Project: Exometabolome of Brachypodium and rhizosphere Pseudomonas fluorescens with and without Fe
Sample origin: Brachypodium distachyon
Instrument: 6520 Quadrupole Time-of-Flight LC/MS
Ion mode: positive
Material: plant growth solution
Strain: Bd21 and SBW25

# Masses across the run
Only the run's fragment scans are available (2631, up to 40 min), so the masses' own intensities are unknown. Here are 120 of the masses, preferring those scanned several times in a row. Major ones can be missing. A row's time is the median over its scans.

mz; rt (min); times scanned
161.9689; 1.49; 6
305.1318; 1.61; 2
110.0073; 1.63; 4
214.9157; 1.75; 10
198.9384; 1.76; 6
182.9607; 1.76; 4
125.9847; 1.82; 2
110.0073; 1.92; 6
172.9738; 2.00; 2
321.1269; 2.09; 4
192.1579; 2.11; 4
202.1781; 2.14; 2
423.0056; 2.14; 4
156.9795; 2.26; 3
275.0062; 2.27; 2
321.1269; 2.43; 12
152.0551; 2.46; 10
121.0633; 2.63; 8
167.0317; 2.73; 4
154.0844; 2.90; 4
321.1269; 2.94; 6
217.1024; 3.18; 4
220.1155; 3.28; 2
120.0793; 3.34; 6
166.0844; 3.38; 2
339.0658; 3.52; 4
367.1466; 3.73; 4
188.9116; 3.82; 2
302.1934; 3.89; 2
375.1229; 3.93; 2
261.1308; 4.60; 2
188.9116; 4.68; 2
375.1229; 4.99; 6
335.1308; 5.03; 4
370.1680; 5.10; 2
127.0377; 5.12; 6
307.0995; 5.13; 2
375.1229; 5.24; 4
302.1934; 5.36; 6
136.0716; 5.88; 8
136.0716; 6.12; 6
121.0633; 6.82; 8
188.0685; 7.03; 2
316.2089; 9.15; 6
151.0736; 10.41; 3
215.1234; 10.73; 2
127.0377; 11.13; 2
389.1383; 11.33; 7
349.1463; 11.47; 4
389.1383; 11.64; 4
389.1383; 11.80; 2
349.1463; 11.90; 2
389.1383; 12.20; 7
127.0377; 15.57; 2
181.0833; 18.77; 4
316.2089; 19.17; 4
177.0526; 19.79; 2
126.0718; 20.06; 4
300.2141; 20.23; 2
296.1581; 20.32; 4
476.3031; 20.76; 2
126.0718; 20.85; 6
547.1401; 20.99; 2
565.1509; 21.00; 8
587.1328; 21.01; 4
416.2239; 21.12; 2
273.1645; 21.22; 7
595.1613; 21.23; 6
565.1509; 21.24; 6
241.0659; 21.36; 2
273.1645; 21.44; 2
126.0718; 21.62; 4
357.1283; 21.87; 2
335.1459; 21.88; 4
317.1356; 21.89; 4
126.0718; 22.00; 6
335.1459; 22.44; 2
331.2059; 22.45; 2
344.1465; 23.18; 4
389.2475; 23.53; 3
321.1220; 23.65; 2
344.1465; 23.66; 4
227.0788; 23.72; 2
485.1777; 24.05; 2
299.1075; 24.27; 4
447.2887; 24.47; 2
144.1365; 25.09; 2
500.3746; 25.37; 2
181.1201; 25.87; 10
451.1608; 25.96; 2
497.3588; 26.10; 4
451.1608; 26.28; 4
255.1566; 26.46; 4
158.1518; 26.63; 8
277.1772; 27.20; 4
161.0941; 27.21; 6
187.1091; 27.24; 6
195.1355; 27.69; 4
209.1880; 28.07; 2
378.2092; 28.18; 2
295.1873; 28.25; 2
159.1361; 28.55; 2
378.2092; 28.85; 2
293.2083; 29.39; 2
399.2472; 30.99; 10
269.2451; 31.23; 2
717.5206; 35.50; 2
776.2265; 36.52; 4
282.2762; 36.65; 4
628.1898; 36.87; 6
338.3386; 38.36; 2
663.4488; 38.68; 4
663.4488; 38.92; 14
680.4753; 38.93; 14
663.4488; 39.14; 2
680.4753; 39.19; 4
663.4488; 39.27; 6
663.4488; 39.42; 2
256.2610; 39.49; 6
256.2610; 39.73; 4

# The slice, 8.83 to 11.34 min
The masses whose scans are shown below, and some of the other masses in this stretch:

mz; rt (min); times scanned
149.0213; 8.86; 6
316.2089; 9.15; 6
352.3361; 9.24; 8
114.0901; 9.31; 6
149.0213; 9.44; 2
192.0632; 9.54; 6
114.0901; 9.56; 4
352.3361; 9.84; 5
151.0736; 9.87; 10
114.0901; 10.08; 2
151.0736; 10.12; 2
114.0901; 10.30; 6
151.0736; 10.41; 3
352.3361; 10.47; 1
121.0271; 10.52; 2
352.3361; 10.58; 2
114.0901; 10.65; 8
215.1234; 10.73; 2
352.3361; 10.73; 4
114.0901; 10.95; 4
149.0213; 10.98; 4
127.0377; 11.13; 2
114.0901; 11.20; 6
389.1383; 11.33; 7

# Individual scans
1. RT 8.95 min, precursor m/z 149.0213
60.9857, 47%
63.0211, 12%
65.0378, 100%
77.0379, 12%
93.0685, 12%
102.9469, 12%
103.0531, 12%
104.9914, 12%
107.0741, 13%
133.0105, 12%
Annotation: The ion is C8H5O3+. A better scan would help confirm this. Much of the strong signal is not assigned to this ion.

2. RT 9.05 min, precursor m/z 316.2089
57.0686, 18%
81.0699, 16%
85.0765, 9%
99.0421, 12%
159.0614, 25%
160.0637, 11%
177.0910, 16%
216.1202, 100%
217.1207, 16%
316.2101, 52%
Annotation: C16H30NO5+; most likely C16H29NO5 as [M+H]+. No structure assigned. Estimated probability 0.78.
Ranked candidates for C16H29NO5 [M+H]+:
  0.38 COC(=O)CCC(=O)OCCN1C(C)(C)CC(O)CC1(C)C
  0.18 C=C(CC(=O)OC)OOCCN1C(C)(C)CC(O)CC1(C)C
  0.44 none of these
Assigned peaks:
  57.0686 = C4H9+
  81.0699 = C6H9+
  216.1202 = C10H18NO4+ loss of C6H12O
  316.2101 = C16H30NO5+ (precursor)

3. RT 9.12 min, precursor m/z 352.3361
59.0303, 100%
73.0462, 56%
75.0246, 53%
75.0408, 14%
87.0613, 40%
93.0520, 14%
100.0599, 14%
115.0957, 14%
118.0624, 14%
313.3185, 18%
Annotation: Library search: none. No confident formula.

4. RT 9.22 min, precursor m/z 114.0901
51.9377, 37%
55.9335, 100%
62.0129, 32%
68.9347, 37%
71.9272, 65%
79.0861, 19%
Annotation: The ion is C6H12NO+. A better scan would help confirm this. Much of the strong signal is not assigned to this ion.

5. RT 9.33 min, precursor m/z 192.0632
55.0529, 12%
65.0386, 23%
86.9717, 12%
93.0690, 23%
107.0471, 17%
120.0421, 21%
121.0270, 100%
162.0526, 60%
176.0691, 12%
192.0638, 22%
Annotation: Best ion formula, uncertain: C10H10NO3+. Estimated probability 0.59.
Assigned peaks:
  55.0529 = C4H7+ loss of C6H3NO3
  65.0386 = C5H5+ loss of C5H5NO3
  93.0690 = C7H9+ loss of C3HNO3
  121.0270 = C7H5O2+ loss of C3H5NO
  162.0526 = C9H8NO2+ loss of CH2O
  192.0638 = C10H10NO3+ (precursor)

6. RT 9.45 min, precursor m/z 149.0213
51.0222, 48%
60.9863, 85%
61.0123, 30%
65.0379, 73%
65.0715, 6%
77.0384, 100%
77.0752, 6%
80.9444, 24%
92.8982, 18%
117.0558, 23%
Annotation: Best ion formula, uncertain: C8H5O3+. Estimated probability 0.79.
Assigned peaks:
  51.0222 = C4H3+ loss of C4H2O3
  65.0379 = C5H5+ loss of C3O3
  77.0384 = C6H5+ loss of C2O3

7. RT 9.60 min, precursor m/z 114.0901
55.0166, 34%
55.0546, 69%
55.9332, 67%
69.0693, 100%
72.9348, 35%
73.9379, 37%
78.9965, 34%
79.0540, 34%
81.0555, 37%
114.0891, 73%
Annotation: The ion is C6H12NO+.

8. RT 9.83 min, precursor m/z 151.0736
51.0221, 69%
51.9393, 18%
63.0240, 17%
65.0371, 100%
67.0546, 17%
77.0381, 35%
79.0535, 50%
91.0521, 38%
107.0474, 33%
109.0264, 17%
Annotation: The ion is C9H11O2+. Estimated probability 0.94.
Assigned peaks:
  51.0221 = C4H3+ loss of C5H8O2
  65.0371 = C5H5+ loss of C4H6O2
  67.0546 = C5H7+ loss of C4H4O2
  77.0381 = C6H5+ loss of C3H6O2
  79.0535 = C6H7+ loss of C3H4O2
  107.0474 = C7H7O+ loss of C2H4O

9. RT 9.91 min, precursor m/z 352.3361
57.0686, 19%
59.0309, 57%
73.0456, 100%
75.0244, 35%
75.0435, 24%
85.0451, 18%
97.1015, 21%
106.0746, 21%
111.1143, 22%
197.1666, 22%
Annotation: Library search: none. No confident formula. Small ions: 75.0435 C3H7O2+, 57.0686 C4H9+.

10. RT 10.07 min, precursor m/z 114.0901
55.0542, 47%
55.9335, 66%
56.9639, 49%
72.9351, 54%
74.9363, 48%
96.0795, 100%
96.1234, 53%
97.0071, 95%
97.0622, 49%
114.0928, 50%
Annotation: C6H12NO+; most likely C6H11NO as [M+H]+. No structure assigned. Much of the strong signal is not assigned to this ion.

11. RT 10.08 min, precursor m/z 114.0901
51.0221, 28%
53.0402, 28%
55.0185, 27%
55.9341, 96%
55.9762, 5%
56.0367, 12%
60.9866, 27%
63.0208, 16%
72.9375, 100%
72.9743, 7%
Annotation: Likely inorganic or metal-containing ion. Estimated probability 0.80.

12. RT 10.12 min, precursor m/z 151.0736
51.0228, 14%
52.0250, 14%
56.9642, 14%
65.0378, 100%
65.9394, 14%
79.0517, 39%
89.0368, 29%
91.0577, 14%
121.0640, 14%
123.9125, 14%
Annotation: C9H11O2+; most likely C9H10O2 as [M+H]+. No structure assigned. Estimated probability 0.90.
Ranked candidates for C9H10O2 [M+H]+:
  0.06 4-ethoxybenzaldehyde, CCOc1ccc(C=O)cc1
  0.04 3-cyclopenta-2,4-dien-1-yl-3-methoxyprop-2-enal, COC(=CC=O)C1C=CC=C1
  0.03 Acetoanisole, COc1ccc(C(C)=O)cc1
  0.87 none of these
Assigned peaks:
  51.0228 = C4H3+ loss of C5H8O2
  65.0378 = C5H5+ loss of C4H6O2
  89.0368 = C7H5+ loss of C2H6O2
  121.0640 = C8H9O+ loss of CH2O

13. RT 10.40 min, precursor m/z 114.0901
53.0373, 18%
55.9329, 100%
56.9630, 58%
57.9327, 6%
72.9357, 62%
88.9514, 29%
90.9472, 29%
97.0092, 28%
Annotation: Likely inorganic or metal-containing ion. Estimated probability 0.80.

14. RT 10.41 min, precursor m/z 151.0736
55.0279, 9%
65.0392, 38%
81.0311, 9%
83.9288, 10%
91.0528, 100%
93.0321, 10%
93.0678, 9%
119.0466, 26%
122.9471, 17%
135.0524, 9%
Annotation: C9H11O2+; most likely C9H10O2 as [M+H]+. No structure assigned. A better scan would help confirm this. Estimated probability 0.77.
Ranked candidates for C9H10O2 [M+H]+:
  0.21 2-Methoxy-4-vinylphenol, C=Cc1ccc(O)c(OC)c1
  0.05 Methyl p-toluate, COC(=O)c1ccc(C)cc1
  0.03 7-methoxy-5-methylbicyclo[3.2.0]hepta-3,6-dien-2-one, COC1=CC2(C)C=CC(=O)C12
  0.71 none of these
Assigned peaks:
  91.0528 = C7H7+ loss of C2H4O2
  93.0321 = C6H5O+ loss of C3H6O

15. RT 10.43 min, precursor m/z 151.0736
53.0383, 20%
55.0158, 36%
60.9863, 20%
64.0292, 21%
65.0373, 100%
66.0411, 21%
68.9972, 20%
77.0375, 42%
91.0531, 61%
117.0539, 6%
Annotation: C9H11O2+; most likely C9H10O2 as [M+H]+. No structure assigned. Estimated probability 0.83.
Ranked candidates for C9H10O2 [M+H]+:
  0.18 2-Methoxy-4-vinylphenol, C=Cc1ccc(O)c(OC)c1
  0.82 none of these
Assigned peaks:
  53.0383 = C4H5+ loss of C5H6O2
  64.0292 = C5H4+•
  65.0373 = C5H5+ loss of C4H6O2
  68.9972 = C3HO2+ loss of C6H10
  77.0375 = C6H5+ loss of C3H6O2
  91.0531 = C7H7+ loss of C2H4O2

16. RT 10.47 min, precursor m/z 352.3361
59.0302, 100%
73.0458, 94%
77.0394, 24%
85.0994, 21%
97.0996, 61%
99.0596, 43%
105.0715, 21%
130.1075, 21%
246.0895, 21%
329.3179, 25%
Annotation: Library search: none. No confident formula. Small ions: 97.0996 C7H13+.

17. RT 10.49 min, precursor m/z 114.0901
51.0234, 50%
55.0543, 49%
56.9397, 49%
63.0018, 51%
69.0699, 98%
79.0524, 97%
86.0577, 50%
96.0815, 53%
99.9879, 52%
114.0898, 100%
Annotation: The ion is C6H12NO+. A better scan would help confirm this.

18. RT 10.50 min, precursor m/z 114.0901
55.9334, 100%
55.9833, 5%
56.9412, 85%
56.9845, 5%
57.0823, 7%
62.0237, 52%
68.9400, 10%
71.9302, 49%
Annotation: Likely inorganic or metal-containing ion. Estimated probability 0.80.

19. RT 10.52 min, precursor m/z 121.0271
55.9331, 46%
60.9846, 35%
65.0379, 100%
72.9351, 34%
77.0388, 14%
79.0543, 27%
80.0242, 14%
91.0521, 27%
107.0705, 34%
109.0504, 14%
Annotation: Best ion formula, uncertain: C7H5O2+. Much of the strong signal is not assigned to this ion.

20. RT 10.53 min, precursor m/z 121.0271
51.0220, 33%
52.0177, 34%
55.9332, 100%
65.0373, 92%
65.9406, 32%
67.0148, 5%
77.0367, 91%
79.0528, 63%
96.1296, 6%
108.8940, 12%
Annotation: Best ion formula, uncertain: C7H5O2+. Much of the strong signal is not assigned to this ion.

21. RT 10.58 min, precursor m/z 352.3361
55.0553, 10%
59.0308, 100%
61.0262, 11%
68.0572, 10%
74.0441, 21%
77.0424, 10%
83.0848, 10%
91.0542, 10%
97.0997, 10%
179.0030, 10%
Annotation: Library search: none. No confident formula. Small ions: 97.0997 C7H13+, 91.0542 C7H7+, 83.0848 C6H11+.

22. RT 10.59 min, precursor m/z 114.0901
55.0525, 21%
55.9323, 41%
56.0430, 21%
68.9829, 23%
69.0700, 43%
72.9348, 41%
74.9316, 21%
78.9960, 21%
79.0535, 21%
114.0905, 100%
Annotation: The ion is C6H12NO+.

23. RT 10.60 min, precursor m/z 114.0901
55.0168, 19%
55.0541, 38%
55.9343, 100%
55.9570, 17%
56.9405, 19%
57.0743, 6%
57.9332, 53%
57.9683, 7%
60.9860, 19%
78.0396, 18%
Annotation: Likely inorganic or metal-containing ion. Estimated probability 0.80.

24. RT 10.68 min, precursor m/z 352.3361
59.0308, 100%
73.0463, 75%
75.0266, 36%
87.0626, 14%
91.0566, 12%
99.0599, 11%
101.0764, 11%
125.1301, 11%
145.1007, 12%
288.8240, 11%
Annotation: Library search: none. No confident formula. Small ions: 145.1007 C11H13+.

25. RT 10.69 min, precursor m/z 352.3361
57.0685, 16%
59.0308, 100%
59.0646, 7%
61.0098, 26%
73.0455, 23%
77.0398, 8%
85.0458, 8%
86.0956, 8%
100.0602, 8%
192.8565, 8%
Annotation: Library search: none. No confident formula. Small ions: 86.0956 C5H12N+, 57.0685 C4H9+.

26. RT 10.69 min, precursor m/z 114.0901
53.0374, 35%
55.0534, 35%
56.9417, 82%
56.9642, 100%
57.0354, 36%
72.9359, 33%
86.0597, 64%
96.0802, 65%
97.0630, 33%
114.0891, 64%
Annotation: C6H12NO+; most likely C6H11NO as [M+H]+. No structure assigned. Much of the strong signal is not assigned to this ion.

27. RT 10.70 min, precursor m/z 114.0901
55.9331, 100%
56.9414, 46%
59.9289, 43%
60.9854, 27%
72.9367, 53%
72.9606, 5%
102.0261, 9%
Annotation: Likely inorganic or metal-containing ion. Estimated probability 0.80.

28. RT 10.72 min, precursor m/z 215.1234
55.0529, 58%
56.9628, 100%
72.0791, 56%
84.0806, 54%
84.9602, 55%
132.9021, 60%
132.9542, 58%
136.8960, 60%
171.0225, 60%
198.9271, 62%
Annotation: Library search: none. No confident formula.

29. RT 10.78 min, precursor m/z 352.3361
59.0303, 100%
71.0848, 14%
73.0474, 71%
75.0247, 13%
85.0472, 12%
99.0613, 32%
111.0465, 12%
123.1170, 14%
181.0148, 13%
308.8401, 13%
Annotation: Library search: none. No confident formula. Small ions: 71.0848 C5H11+.

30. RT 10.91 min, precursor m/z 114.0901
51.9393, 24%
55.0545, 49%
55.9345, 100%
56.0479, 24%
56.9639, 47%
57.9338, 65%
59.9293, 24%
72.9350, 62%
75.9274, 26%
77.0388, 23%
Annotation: The ion is C6H12NO+. A better scan would help confirm this. Much of the strong signal is not assigned to this ion.

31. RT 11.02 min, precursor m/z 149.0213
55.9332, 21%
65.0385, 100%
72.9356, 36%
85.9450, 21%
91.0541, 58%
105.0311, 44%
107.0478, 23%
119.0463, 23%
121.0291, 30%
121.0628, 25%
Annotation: Best ion formula, uncertain: C8H5O3+. A better scan would help confirm this. Much of the strong signal is not assigned to this ion.

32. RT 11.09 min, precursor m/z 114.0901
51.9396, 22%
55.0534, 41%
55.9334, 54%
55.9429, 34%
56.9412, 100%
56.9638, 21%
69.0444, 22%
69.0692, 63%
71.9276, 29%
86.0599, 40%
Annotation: C6H12NO+; most likely C6H11NO as [M+H]+. No structure assigned. Much of the strong signal is not assigned to this ion.

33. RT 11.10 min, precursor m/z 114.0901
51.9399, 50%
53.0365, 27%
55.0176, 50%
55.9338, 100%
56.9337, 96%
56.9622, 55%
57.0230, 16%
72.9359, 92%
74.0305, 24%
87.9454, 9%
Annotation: Likely inorganic or metal-containing ion. Estimated probability 0.80.

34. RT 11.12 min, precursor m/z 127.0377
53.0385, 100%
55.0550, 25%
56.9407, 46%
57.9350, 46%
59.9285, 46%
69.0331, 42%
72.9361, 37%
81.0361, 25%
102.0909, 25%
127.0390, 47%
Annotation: The ion is C6H7O3+. Much of the strong signal is not assigned to this ion.

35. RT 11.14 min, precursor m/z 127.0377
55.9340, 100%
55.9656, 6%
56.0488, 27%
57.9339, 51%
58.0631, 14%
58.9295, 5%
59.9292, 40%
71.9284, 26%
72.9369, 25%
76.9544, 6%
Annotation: Likely inorganic or metal-containing ion. Estimated probability 0.80.

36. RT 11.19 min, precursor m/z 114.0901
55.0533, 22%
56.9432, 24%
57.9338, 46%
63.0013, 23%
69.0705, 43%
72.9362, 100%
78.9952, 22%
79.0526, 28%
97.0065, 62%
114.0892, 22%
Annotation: Best ion formula, uncertain: C6H12NO+. Much of the strong signal is not assigned to this ion.

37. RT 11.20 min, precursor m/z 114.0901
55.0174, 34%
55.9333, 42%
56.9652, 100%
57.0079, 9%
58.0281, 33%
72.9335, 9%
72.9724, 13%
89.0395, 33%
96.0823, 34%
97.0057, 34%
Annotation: Best ion formula, uncertain: C6H12NO+. Much of the strong signal is not assigned to this ion.

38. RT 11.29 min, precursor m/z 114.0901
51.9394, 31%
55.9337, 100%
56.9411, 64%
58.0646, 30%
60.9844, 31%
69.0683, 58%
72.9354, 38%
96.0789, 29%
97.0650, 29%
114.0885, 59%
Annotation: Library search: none. No confident formula. Precursor loses H2O to 96.0789, CH3NO to 69.0683. Small ions: 97.0650 C6H9O+, 69.0683 C5H9+, 58.0646 C3H8N+.

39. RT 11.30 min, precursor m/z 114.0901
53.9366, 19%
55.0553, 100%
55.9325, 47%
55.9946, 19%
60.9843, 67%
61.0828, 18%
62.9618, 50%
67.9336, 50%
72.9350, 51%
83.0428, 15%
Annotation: Best ion formula, uncertain: C6H12NO+. Much of the strong signal is not assigned to this ion.

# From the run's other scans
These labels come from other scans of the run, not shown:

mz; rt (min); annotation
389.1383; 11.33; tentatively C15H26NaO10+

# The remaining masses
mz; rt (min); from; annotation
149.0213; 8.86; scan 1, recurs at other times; probably C8H5O3+ (the spectrum may be mixed) (perhaps background, or a peak's tail)
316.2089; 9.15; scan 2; probably C16H29NO5 [M+H]+
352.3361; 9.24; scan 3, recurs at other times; unknown (perhaps background, or a peak's tail)
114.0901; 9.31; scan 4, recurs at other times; probably C6H12NO+ (the spectrum may be mixed) (perhaps background, or a peak's tail)
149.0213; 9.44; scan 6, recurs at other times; tentatively C8H5O3+ (perhaps background, or a peak's tail)
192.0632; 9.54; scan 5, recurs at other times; tentatively C10H10NO3+ (perhaps background, or a peak's tail)
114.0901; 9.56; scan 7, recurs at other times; probably C6H12NO+ (perhaps background, or a peak's tail)
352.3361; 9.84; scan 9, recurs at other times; unknown (perhaps background, or a peak's tail)
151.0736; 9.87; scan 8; C9H11O2+
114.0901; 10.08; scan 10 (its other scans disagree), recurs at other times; probably C6H11NO [M+H]+ (the spectrum may be mixed) (perhaps background, or a peak's tail)
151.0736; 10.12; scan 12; probably C9H10O2 [M+H]+
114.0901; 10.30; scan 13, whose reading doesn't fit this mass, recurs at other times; unknown (perhaps background, or a peak's tail)
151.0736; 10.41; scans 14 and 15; probably C9H10O2 [M+H]+
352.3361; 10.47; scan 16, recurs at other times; unknown (perhaps background, or a peak's tail)
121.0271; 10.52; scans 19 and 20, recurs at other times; tentatively C7H5O2+ (the spectrum may be mixed) (perhaps background, or a peak's tail)
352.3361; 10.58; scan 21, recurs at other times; unknown (perhaps background, or a peak's tail)
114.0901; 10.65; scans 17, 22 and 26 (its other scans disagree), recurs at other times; probably C6H11NO [M+H]+ (the spectrum may be mixed) (perhaps background, or a peak's tail)
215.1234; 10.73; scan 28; unknown
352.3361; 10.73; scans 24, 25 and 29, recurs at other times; unknown (perhaps background, or a peak's tail)
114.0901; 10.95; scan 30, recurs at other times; probably C6H12NO+ (the spectrum may be mixed) (perhaps background, or a peak's tail)
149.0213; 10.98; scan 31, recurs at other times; tentatively C8H5O3+ (the spectrum may be mixed) (perhaps background, or a peak's tail)
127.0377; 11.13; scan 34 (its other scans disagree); probably C6H7O3+ (the spectrum may be mixed)
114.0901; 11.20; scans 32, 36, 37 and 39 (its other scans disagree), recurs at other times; probably C6H11NO [M+H]+ (the spectrum may be mixed) (perhaps background, or a peak's tail)